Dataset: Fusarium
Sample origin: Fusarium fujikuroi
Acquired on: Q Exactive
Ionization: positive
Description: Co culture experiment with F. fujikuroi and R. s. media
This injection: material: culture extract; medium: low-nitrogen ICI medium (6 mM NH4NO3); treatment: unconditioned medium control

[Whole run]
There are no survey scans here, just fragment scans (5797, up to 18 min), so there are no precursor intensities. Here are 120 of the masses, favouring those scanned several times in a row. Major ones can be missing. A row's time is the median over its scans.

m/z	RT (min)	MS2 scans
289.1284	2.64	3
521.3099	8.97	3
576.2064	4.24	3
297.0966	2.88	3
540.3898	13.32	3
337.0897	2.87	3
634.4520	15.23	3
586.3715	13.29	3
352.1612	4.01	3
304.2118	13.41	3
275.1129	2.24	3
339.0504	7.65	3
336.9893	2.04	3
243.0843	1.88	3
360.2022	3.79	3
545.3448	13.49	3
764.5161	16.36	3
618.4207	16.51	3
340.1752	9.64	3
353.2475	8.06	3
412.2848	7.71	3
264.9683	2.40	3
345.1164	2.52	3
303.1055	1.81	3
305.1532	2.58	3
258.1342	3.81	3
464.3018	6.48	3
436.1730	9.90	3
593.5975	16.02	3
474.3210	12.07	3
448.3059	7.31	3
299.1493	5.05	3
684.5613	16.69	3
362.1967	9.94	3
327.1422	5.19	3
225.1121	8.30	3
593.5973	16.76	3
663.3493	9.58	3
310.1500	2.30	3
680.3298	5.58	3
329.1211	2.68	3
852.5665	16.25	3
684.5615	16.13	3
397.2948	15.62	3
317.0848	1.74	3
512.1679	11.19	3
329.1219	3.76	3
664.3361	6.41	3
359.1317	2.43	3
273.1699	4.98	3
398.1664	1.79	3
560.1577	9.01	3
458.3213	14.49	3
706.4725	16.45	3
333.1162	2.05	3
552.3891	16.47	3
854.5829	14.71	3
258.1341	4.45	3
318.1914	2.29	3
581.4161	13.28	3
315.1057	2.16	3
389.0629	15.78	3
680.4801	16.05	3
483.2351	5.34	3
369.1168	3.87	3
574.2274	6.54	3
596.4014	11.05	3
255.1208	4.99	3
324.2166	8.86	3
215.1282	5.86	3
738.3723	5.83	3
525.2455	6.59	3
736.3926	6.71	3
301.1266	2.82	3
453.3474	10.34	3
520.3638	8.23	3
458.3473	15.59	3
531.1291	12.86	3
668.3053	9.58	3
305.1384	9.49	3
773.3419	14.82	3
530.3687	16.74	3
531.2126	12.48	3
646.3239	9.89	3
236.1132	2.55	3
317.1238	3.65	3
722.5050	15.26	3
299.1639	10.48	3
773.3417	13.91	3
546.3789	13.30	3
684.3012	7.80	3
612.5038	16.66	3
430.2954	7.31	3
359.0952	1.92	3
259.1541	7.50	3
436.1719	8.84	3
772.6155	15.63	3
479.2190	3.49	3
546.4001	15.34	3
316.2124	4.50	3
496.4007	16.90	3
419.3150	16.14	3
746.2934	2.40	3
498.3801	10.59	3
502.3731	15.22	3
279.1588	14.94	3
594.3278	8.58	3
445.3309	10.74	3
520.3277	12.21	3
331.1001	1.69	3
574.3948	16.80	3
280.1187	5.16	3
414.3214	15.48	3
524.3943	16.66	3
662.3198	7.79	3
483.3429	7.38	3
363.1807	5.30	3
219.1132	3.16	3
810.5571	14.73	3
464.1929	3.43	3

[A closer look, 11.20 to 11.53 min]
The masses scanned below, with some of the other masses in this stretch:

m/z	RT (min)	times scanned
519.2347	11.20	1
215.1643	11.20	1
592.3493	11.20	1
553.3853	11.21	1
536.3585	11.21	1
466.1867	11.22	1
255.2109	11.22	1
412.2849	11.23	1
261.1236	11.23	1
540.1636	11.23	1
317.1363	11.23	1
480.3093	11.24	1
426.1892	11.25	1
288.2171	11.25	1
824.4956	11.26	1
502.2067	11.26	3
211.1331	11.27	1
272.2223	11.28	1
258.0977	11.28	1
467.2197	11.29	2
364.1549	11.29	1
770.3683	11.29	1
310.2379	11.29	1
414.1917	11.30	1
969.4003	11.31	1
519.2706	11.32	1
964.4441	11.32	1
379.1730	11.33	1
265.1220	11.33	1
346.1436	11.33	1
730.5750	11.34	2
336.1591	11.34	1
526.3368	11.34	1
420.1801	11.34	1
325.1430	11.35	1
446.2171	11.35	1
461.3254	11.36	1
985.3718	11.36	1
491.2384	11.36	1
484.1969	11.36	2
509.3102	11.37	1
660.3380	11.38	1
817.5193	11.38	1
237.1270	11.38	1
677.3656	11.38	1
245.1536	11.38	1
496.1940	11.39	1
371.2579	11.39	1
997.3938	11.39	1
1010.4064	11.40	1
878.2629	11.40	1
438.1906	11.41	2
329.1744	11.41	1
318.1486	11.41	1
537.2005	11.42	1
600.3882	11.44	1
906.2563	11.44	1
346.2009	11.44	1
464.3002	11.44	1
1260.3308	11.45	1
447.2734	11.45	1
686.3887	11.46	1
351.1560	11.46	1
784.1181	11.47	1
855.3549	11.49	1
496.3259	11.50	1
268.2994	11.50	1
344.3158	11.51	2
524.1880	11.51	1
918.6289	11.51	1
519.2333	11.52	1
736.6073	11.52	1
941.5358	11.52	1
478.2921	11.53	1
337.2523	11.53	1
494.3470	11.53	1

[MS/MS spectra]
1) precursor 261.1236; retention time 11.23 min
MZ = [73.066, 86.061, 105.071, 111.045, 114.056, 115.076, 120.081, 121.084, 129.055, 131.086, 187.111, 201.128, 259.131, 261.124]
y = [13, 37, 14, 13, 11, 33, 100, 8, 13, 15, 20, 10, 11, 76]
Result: Composition C14H17N2O3+; not identified further.
Fragment ions: 73.066: C4H9O+ (loss of C10H8N2O2); 86.061: C4H8NO+ (loss of C10H9NO2); 105.071: C8H9+ (loss of C6H8N2O3); 111.045: C6H7O2+ (loss of C8H10N2O); 114.056: C5H8NO2+ (loss of C9H9NO); 115.076: C6H11O2+ (loss of C8H6N2O); 120.081: C8H10N+ (loss of C6H7NO3); 129.055: C6H9O3+ (loss of C8H8N2); 131.086: C10H11+ (loss of C4H6N2O3); 261.124: C14H17N2O3+ precursor

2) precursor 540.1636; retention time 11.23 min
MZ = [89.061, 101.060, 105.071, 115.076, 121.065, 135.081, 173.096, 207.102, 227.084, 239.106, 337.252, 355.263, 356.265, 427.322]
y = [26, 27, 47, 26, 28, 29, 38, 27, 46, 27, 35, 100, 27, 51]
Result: Ion C26H31KNO9+, likely [M+K]+ of C26H31NO9; structure open. Another ion of the same compound would help confirm this.
Fragment ions: 89.061: C4H9O2+; 101.060: C5H9O2+; 105.071: C8H9+; 115.076: C6H11O2+; 121.065: C8H9O+; 135.081: C9H11O+; 173.096: C12H13O+; 207.102: C12H15O3+; 227.084: C13H16KO+

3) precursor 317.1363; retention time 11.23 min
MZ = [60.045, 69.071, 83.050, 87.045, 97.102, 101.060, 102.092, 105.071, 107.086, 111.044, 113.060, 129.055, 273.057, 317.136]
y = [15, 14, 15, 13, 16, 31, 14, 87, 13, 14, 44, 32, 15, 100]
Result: Low-mass fragments fit 129.055 C6H9O3+, 107.086 C8H11+, 105.071 C8H9+, 102.092 C5H12NO+, 101.060 C5H9O2+, 97.102 C7H13+, 87.045 C4H7O2+, 83.050 C5H7O+, 69.071 C5H9+, 60.045 C2H6NO+.

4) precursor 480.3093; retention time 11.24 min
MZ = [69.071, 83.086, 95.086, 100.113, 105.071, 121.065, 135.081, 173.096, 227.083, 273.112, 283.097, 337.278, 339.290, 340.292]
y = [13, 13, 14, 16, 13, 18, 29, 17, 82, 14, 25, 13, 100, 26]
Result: Fragments are those of a lysophosphatidylethanolamine. Mass fits LPE 18:1, C23H46NO7P, as [M+H]+.
Fragment ions: 69.071: C5H9+; 83.086: C6H11+; 95.086: C7H11+; 100.113: C6H14N+; 105.071: C8H9+; 121.065: C8H9O+; 135.081: C9H11O+; 173.096: C12H13O+; 227.083: C11H16O3P+; 273.112: C9H22O7P+; 339.290: C21H39O3+ (loss of C2H8NO4P)

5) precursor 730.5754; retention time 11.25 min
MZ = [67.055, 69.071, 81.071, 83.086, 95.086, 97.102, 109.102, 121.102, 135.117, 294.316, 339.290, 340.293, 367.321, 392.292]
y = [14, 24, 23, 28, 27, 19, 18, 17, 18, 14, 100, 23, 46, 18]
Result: Composition C41H81NO7P+; not identified further.
Fragment ions: 67.055: C5H7+; 69.071: C5H9+; 81.071: C6H9+; 83.086: C6H11+; 95.086: C7H11+; 97.102: C7H13+; 109.102: C8H13+; 121.102: C9H13+; 135.117: C10H15+; 294.316: C20H40N+; 339.290: C21H39O3+; 367.321: C23H43O3+; 392.292: C20H43NO4P+

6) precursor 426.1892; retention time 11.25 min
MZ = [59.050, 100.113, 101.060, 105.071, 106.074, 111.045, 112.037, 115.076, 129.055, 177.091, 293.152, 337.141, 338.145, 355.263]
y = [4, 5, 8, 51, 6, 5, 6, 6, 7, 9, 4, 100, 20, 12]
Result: Ion C22H29NNaO6+, likely [M+Na]+ of C22H29NO6; structure open.
Fragment ions: 59.050: C3H7O+; 100.113: C6H14N+; 101.060: C5H9O2+; 105.071: C8H9+; 111.045: C6H7O2+; 112.037: C3H7NNaO2+; 115.076: C6H11O2+; 129.055: C6H9O3+; 177.091: C11H13O2+; 293.152: C18H22NaO2+ (loss of C4H7NO4); 337.141: C19H22NaO4+ (loss of C3H7NO2)

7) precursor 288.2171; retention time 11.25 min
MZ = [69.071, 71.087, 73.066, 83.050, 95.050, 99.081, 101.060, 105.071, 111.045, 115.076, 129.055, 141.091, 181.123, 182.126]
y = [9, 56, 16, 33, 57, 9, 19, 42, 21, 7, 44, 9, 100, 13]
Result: Ion C15H30NO4+, likely [M+NH4]+ of C15H26O4; structure open.
Fragment ions: 69.071: C5H9+; 71.087: C5H11+; 73.066: C4H9O+; 83.050: C5H7O+; 95.050: C6H7O+; 99.081: C6H11O+ (loss of C9H19NO3); 101.060: C5H9O2+ (loss of C10H21NO2); 105.071: C8H9+; 111.045: C6H7O2+; 115.076: C6H11O2+ (loss of C9H19NO2); 129.055: C6H9O3+ (loss of C9H21NO); 141.091: C8H13O2+ (loss of C7H17NO2)

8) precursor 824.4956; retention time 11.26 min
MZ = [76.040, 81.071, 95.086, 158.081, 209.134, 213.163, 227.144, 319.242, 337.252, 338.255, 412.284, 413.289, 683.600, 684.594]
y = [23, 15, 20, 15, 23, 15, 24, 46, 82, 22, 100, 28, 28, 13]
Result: Low-mass fragments fit 95.086 C7H11+, 81.071 C6H9+, 76.040 C2H6NO2+.

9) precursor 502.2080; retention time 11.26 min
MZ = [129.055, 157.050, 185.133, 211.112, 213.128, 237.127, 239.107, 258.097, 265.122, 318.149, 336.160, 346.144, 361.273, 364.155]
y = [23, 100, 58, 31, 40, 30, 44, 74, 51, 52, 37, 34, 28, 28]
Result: Ion C26H32NO9+, likely [M+H]+ of C26H31NO9; structure open.
Fragment ions: 129.055: C6H9O3+; 157.050: C7H9O4+; 185.133: C14H17+; 211.112: C15H15O+; 213.128: C15H17O+; 237.127: C17H17O+; 239.107: C16H15O2+; 258.097: C11H16NO6+; 265.122: C18H17O2+; 318.149: C21H20NO2+ (loss of C5H12O7); 336.160: C21H22NO3+ (loss of C5H10O6); 346.144: C19H22O6+•; 364.155: C22H22NO4+ (loss of C4H10O5)

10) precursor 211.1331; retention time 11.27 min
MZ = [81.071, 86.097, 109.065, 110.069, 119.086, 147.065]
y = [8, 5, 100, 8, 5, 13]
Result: Composition C12H19O3+; not identified further.
Fragment ions: 81.071: C6H9+ (loss of C6H10O3); 109.065: C7H9O+ (loss of C5H10O2); 119.086: C9H11+ (loss of C3H8O3)

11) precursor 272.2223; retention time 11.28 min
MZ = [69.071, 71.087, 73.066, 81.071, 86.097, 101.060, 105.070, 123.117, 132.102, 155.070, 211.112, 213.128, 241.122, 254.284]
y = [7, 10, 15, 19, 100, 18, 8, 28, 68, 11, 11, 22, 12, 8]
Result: Ion C15H30NO3+, likely [M+H]+ of C15H29NO3; structure open. Class: Carboxylic acids and derivatives.
Possible structures for C15H29NO3 [M+H]+ (probability): 14% 4-methyl-2-(7-methyloctanoylamino)pentanoic acid, CC(C)CCCCCC(=O)NC(CC(C)C)C(=O)O; 5% 2-(7-methyloctanoylamino)hexanoic acid, CCCCC(NC(=O)CCCCCC(C)C)C(=O)O; 81% none of these
Fragment ions: 69.071: C5H9+; 71.087: C5H11+; 73.066: C4H9O+ (loss of C11H21NO2); 81.071: C6H9+ (loss of C9H21NO3); 86.097: C5H12N+ (loss of C10H18O3); 101.060: C5H9O2+ (loss of C10H21NO); 105.070: C8H9+; 123.117: C9H15+ (loss of C6H15NO3); 132.102: C6H14NO2+ (loss of C9H16O)

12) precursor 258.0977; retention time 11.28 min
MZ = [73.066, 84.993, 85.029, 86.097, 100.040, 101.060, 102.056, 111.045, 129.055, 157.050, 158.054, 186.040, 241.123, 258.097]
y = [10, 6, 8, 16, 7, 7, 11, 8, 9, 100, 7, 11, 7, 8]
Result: Formula candidates: C11H16NO6+, score 0.70. The first would be C11H15NO6 as [M+H]+. If C11H16NO6+: fragment formulas: 186.040 C7H8NO5+, 157.050 C7H9O4+, 129.055 C6H9O3+, 111.045 C6H7O2+, 102.056 C4H8NO2+, 101.060 C5H9O2+, 100.040 C4H6NO2+, 86.097 C5H12N+, 85.029 C4H5O2+, 84.993 C3HO3+, 73.066 C4H9O+.

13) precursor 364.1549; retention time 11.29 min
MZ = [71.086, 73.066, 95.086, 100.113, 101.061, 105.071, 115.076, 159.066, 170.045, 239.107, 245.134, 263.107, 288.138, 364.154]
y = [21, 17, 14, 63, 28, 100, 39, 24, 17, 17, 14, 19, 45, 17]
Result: Best ion formula, uncertain: C22H22NO4+.
Fragment ions: 71.086: C5H11+; 73.066: C4H9O+; 95.086: C7H11+; 100.113: C6H14N+; 101.061: C5H9O2+; 105.071: C8H9+; 115.076: C6H11O2+; 159.066: C7H11O4+; 170.045: C7H8NO4+ (loss of C15H14); 239.107: C16H15O2+ (loss of C6H7NO2); 245.134: C19H17+ (loss of C3H5NO4); 263.107: C18H15O2+ (loss of C4H7NO2); 288.138: C20H18NO+ (loss of C2H4O3); 364.154: C22H22NO4+ precursor

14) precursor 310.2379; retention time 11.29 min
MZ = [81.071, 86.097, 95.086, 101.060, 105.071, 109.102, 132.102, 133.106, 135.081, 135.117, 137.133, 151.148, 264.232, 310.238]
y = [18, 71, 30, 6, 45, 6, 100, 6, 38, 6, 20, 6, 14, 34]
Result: Ion C18H32NO3+, likely [M+H]+ of C18H31NO3; structure open. Class: Carboxylic acids and derivatives.
Fragment ions: 81.071: C6H9+; 86.097: C5H12N+; 95.086: C7H11+; 101.060: C5H9O2+; 105.071: C8H9+; 109.102: C8H13+; 132.102: C6H14NO2+ (loss of C12H18O); 135.081: C9H11O+ (loss of C9H21NO2); 135.117: C10H15+ (loss of C8H17NO3); 137.133: C10H17+ (loss of C8H15NO3); 151.148: C11H19+ (loss of C7H13NO3); 264.232: C17H30NO+ (loss of CH2O2); 310.238: C18H32NO3+ precursor

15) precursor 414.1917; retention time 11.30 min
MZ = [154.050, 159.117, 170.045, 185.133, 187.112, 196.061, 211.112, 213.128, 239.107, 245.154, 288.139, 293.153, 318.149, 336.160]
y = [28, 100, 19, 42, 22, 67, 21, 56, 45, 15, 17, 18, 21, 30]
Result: Ion C23H28NO6+, likely [M+H]+ of C23H27NO6; structure open.
Fragment ions: 154.050: C7H8NO3+; 159.117: C12H15+; 170.045: C7H8NO4+; 185.133: C14H17+; 187.112: C13H15O+; 196.061: C9H10NO4+; 211.112: C15H15O+; 213.128: C15H17O+; 239.107: C16H15O2+ (loss of C7H13NO4); 245.154: C16H21O2+ (loss of C7H7NO4); 288.139: C20H18NO+; 293.153: C20H21O2+ (loss of C3H7NO4); 318.149: C21H20NO2+; 336.160: C21H22NO3+ (loss of C2H6O3)

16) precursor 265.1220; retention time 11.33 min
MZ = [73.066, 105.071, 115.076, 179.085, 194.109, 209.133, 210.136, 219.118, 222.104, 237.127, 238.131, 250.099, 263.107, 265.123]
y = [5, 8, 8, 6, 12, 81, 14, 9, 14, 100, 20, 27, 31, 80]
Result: Composition C18H17O2+; not identified further.
Fragment ions: 73.066: C4H9O+ (loss of C14H8O); 105.071: C8H9+ (loss of C10H8O2); 115.076: C6H11O2+ (loss of C12H6); 179.085: C14H11+ (loss of C4H6O2); 194.109: C15H14+•; 209.133: C16H17+ (loss of C2O2); 219.118: C17H15+ (loss of CH2O2); 222.104: C16H14O+•; 237.127: C17H17O+ (loss of CO); 250.099: C17H14O2+•; 265.123: C18H17O2+ precursor

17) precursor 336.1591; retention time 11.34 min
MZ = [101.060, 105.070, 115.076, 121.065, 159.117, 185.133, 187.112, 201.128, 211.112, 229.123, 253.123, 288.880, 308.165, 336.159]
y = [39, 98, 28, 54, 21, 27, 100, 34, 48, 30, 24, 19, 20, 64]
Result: Composition C21H22NO3+; not identified further.
Fragment ions: 101.060: C5H9O2+; 105.070: C8H9+; 115.076: C6H11O2+; 121.065: C8H9O+; 159.117: C12H15+ (loss of C9H7NO3); 185.133: C14H17+ (loss of C7H5NO3); 187.112: C13H15O+ (loss of C8H7NO2); 201.128: C14H17O+ (loss of C7H5NO2); 211.112: C15H15O+ (loss of C6H7NO2); 229.123: C15H17O2+ (loss of C6H5NO); 253.123: C17H17O2+ (loss of C4H5NO); 308.165: C20H22NO2+ (loss of CO); 336.159: C21H22NO3+ precursor

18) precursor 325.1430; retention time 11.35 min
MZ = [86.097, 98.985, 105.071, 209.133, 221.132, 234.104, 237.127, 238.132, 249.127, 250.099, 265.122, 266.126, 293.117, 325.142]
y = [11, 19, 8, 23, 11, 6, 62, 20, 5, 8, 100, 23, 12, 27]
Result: Neutral losses: CH4O to 293.117, C2H4O2 to 265.122. Low-mass fragments fit 105.071 C8H9+, 86.097 C5H12N+.

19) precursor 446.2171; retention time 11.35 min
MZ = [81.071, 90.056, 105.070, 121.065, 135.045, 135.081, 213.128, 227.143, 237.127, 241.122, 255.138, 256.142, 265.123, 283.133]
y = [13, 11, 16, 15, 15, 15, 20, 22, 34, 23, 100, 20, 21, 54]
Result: Ion C24H32NO7+, likely [M+H]+ of C24H31NO7; structure open.
Fragment ions: 81.071: C6H9+; 90.056: C3H8NO2+; 105.070: C8H9+; 121.065: C8H9O+; 135.045: C8H7O2+; 135.081: C9H11O+; 213.128: C15H17O+; 227.143: C16H19O+; 237.127: C17H17O+; 241.122: C16H17O2+; 255.138: C17H19O2+ (loss of C7H13NO5); 265.123: C18H17O2+ (loss of C6H15NO5); 283.133: C18H19O3+ (loss of C6H13NO4)

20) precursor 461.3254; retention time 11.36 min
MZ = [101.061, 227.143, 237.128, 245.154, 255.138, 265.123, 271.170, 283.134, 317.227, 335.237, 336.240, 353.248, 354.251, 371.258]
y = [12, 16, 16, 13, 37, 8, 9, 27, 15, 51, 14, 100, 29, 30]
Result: Composition C28H45O5+; not identified further. Much of the strong signal is not assigned to this ion.

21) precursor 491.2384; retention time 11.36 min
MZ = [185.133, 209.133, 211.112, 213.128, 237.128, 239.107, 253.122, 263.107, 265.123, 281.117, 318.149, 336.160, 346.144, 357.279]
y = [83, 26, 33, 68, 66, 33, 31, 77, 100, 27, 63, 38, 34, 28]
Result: Ion C25H35N2O8+, likely [M+NH4]+ of C25H31NO8; structure open.
Possible structures for C25H31NO8 [M+NH4]+ (probability): 12% CC=C(C=C(C)C=C(C)C=CC=C(C)C(=O)C12OC1C(O)(CCOC(C)=O)NC2=O)C(=O)OC (in silico); 88% none of these
Fragment ions: 185.133: C14H17+; 209.133: C16H17+; 211.112: C15H15O+; 213.128: C15H17O+; 237.128: C17H17O+; 239.107: C16H15O2+; 253.122: C17H17O2+; 263.107: C18H15O2+; 265.123: C18H17O2+; 281.117: C18H17O3+; 336.160: C18H24O6+•; 346.144: C22H20NO3+

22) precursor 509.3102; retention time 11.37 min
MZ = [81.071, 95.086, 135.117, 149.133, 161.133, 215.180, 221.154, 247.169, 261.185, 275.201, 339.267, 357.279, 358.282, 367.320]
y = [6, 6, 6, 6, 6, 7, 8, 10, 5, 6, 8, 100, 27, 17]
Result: Ion C28H45O8+, likely [M+H]+ of C28H44O8; structure open.
Fragment ions: 81.071: C6H9+; 95.086: C7H11+; 135.117: C10H15+; 149.133: C11H17+; 161.133: C12H17+; 215.180: C16H23+; 221.154: C14H21O2+; 247.169: C16H23O2+; 261.185: C17H25O2+; 275.201: C18H27O2+; 339.267: C24H35O+ (loss of C4H10O7); 357.279: C24H37O2+ (loss of C4H8O6)

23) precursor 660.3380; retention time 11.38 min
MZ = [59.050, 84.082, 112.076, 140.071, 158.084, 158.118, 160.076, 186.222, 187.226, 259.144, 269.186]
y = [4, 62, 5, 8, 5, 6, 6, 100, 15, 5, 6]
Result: Ion C36H46N5O7+, likely [M+H]+ of C36H45N5O7; structure open. Class: Carboxylic acids and derivatives.
Fragment ions: 59.050: C3H7O+; 84.082: C5H10N+; 112.076: C6H10NO+; 140.071: C7H10NO2+; 158.118: C8H16NO2+; 160.076: C10H10NO+; 186.222: C12H28N+; 269.186: C14H25N2O3+

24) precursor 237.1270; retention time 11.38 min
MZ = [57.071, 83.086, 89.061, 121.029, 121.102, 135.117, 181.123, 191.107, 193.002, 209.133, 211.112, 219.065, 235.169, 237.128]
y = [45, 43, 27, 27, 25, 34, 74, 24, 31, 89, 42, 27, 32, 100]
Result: Best ion formula, uncertain: C17H17O+.

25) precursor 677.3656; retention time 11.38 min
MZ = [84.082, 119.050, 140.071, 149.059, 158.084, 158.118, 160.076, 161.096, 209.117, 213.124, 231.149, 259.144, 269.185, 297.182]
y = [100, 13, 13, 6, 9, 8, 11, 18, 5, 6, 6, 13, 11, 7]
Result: Appears at about the same time as scan 23, and the two masses fit one molecule, C36H45N5O7, as [M+H]+ there and [M+NH4]+ here. That would make the ion C36H49N6O7+.
Fragment ions: 84.082: C5H10N+; 119.050: C8H7O+; 140.071: C7H10NO2+; 158.118: C8H16NO2+; 160.076: C10H10NO+; 161.096: C11H13O+; 209.117: C12H17O3+; 213.124: C10H17N2O3+; 231.149: C14H19N2O+; 259.144: C15H19N2O2+

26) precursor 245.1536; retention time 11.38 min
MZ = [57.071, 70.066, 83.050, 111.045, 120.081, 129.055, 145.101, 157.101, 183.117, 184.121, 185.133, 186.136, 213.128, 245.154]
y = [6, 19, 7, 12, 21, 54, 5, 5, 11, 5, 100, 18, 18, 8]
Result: Neutral losses: CH4O to 213.128, C2H4O2 to 185.133. Low-mass fragments fit 111.045 C6H7O2+, 83.050 C5H7O+, 70.066 C4H8N+, 57.071 C4H9+. Commonly read as 70.066 (proline immonium), though other structures fit.

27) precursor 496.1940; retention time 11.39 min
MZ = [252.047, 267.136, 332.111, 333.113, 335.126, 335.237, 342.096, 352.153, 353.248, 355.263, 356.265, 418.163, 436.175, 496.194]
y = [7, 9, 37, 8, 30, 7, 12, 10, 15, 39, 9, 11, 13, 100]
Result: Ion C25H31NNaO8+, likely [M+Na]+ of C25H31NO8; structure open.
Fragment ions: 252.047: C9H11NNaO6+; 267.136: C16H20NaO2+; 332.111: C15H19NNaO6+ (loss of C10H12O2); 335.126: C19H20NaO4+ (loss of C6H11NO4); 342.096: C16H17NNaO6+ (loss of C9H14O2); 352.153: C19H23NNaO4+ (loss of C6H8O4); 418.163: C23H25NNaO5+ (loss of C2H6O3); 436.175: C23H27NNaO6+ (loss of C2H4O2); 496.194: C25H31NNaO8+ precursor

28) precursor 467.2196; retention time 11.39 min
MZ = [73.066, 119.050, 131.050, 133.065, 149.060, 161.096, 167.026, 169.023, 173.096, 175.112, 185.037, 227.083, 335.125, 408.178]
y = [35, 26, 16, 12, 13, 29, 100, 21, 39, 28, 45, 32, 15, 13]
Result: Low-mass fragments fit 73.066 C4H9O+. Formula candidates: C23H35N2O6S+, score 0.08.

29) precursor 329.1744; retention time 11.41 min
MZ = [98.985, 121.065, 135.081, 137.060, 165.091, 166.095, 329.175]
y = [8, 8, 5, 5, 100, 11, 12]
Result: Composition C20H25O4+; not identified further.
Fragment ions: 121.065: C8H9O+; 135.081: C9H11O+ (loss of C11H14O3); 137.060: C8H9O2+ (loss of C12H16O2); 165.091: C10H13O2+ (loss of C10H12O2); 329.175: C20H25O4+ precursor

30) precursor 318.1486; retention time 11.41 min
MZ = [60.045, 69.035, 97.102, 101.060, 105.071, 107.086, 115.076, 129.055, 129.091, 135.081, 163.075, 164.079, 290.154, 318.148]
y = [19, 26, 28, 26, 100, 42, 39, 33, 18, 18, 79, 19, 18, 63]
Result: Composition C21H20NO2+; not identified further. Another ion of the same compound would help confirm this.
Fragment ions: 60.045: C2H6NO+; 69.035: C4H5O+; 97.102: C7H13+; 101.060: C5H9O2+; 105.071: C8H9+; 107.086: C8H11+; 115.076: C6H11O2+; 129.091: C7H13O2+ (loss of C14H7N); 135.081: C9H11O+ (loss of C12H9NO); 163.075: C10H11O2+ (loss of C11H9N); 290.154: C20H20NO+ (loss of CO); 318.148: C21H20NO2+ precursor

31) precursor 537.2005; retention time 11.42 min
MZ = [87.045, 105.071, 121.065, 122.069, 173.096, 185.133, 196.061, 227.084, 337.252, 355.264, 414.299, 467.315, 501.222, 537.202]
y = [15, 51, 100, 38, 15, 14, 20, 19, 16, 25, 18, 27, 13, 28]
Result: Low-mass fragments fit 105.071 C8H9+, 87.045 C4H7O2+.

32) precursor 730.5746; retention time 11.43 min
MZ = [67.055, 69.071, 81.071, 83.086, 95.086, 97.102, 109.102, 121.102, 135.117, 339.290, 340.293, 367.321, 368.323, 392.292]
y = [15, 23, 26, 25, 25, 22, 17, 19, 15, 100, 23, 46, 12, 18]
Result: Composition C41H81NO7P+; not identified further.
Fragment ions: 67.055: C5H7+; 69.071: C5H9+; 81.071: C6H9+; 83.086: C6H11+; 95.086: C7H11+; 97.102: C7H13+; 109.102: C8H13+; 121.102: C9H13+; 135.117: C10H15+; 339.290: C21H39O3+; 367.321: C23H43O3+; 392.292: C20H43NO4P+

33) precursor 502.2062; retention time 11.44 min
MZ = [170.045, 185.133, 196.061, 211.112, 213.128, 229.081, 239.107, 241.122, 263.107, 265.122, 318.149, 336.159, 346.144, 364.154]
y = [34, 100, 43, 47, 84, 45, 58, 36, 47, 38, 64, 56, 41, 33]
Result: Ion C26H32NO9+, likely [M+H]+ of C26H31NO9; structure open.
Fragment ions: 170.045: C7H8NO4+; 185.133: C14H17+; 196.061: C9H10NO4+; 211.112: C15H15O+; 213.128: C15H17O+; 239.107: C16H15O2+; 241.122: C16H17O2+; 263.107: C18H15O2+; 265.122: C18H17O2+; 318.149: C21H20NO2+ (loss of C5H12O7); 336.159: C21H22NO3+ (loss of C5H10O6); 346.144: C19H22O6+•; 364.154: C22H22NO4+ (loss of C4H10O5)

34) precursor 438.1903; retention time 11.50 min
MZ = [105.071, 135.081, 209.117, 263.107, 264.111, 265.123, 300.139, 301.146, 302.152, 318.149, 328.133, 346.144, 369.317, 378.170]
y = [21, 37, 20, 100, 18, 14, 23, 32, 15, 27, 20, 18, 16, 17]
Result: Ion C25H28NO6+, likely [M+H]+ of C25H27NO6; structure open.
Fragment ions: 105.071: C8H9+; 135.081: C9H11O+; 209.117: C12H17O3+; 263.107: C18H15O2+ (loss of C7H13NO4); 265.123: C18H17O2+ (loss of C7H11NO4); 300.139: C21H18NO+ (loss of C4H10O5); 301.146: C21H19NO+•; 318.149: C21H20NO2+ (loss of C4H8O4); 328.133: C22H18NO2+; 346.144: C22H20NO3+ (loss of C3H8O3); 378.170: C23H24NO4+ (loss of C2H4O2)

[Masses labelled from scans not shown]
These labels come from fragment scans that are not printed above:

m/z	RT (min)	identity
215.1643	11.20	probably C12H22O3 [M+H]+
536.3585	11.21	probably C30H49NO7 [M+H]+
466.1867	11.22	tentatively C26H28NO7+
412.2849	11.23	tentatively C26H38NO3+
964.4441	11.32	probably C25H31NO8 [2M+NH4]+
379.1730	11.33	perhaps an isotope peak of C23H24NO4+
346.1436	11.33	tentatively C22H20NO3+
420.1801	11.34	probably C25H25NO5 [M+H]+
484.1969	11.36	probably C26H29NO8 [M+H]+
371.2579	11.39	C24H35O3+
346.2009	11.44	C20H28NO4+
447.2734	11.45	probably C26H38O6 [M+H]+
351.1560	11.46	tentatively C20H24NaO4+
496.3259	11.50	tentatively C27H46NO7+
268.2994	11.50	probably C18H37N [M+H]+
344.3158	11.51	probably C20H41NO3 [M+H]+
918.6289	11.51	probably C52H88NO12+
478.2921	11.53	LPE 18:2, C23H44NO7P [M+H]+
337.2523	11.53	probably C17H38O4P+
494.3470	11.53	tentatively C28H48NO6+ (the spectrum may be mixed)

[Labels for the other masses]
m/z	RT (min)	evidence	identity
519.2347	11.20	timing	probably [M+NH4]+ of the molecule that gives 540.1636 (C26H31NO9)
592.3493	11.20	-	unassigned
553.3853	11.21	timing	probably [M+NH4]+ of the molecule that gives 536.3585 (C30H49NO7)
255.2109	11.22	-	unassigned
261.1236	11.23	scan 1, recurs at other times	C14H17N2O3+ (perhaps background, or a peak's tail)
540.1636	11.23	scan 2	probably C26H31NO9 [M+K]+
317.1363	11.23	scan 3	unassigned
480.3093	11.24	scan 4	LPE 18:1, C23H46NO7P [M+H]+
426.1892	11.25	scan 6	probably C22H29NO6 [M+Na]+
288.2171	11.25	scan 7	probably C15H26O4 [M+NH4]+
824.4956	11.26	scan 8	unassigned
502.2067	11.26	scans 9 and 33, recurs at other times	probably C26H31NO9 [M+H]+ (perhaps background, or a peak's tail)
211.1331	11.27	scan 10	C12H19O3+
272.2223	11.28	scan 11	probably C15H29NO3 [M+H]+
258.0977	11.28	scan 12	unassigned
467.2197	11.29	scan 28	unassigned
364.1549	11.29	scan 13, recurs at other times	tentatively C22H22NO4+ (perhaps background, or a peak's tail)
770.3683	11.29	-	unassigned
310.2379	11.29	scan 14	probably C18H31NO3 [M+H]+
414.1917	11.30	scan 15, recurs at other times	probably C23H27NO6 [M+H]+ (perhaps background, or a peak's tail)
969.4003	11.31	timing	probably [2M+Na]+ of the molecule that gives 964.4441 (C25H31NO8)
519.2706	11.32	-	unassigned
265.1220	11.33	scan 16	C18H17O2+
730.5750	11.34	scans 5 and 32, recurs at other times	C41H81NO7P+ (perhaps background, or a peak's tail)
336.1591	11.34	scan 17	C21H22NO3+
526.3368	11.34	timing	probably [M+NH4]+ of the molecule that gives 509.3102 (C28H44O8)
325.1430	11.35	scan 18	unassigned
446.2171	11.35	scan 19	probably C24H31NO7 [M+H]+
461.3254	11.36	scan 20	probably C28H45O5+ (the spectrum may be mixed)
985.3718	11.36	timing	probably [2M+K]+ of the molecule that gives 964.4441 (C25H31NO8)
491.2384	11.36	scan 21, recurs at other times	probably C25H31NO8 [M+NH4]+ (perhaps background, or a peak's tail)
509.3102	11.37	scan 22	probably C28H44O8 [M+H]+
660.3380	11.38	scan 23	probably C36H45N5O7 [M+H]+
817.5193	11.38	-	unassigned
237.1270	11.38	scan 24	tentatively C17H17O+
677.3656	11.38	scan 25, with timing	probably [M+NH4]+ of the molecule that gives 660.3380 (C36H45N5O7)
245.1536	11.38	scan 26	unassigned
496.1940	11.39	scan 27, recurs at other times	probably C25H31NO8 [M+Na]+ (perhaps background, or a peak's tail)
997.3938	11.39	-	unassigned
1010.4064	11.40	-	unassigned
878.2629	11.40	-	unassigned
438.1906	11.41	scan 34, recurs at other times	probably C25H27NO6 [M+H]+ (perhaps background, or a peak's tail)
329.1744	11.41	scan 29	C20H25O4+
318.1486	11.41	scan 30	probably C21H20NO2+
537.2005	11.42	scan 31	unassigned
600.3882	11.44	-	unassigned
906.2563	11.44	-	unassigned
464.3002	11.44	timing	probably [M+NH4]+ of the molecule that gives 447.2734 (C26H38O6)
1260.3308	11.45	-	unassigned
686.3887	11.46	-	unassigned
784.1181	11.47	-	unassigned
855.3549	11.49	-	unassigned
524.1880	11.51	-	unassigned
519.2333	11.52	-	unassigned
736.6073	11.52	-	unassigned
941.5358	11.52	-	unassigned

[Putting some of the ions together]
- At 11.21 min, 2 masses probably come from one molecule, C30H49NO7: 536.3585 [M+H]+ and 553.3853 [M+NH4]+.
- At 11.23 min, 2 masses probably come from one molecule, C26H31NO9: 540.1636 [M+K]+ and 519.2347 [M+NH4]+.
- At 11.32 min, 3 masses probably come from one molecule, C25H31NO8: 964.4441 [2M+NH4]+, 969.4003 [2M+Na]+ and 985.3718 [2M+K]+.
- At 11.37 min, 2 masses probably come from one molecule, C28H44O8: 509.3102 [M+H]+ and 526.3368 [M+NH4]+.
- At 11.38 min, 2 masses probably come from one molecule, C36H45N5O7: 660.3380 [M+H]+ and 677.3656 [M+NH4]+.
- At 11.45 min, 2 masses probably come from one molecule, C26H38O6: 447.2734 [M+H]+ and 464.3002 [M+NH4]+.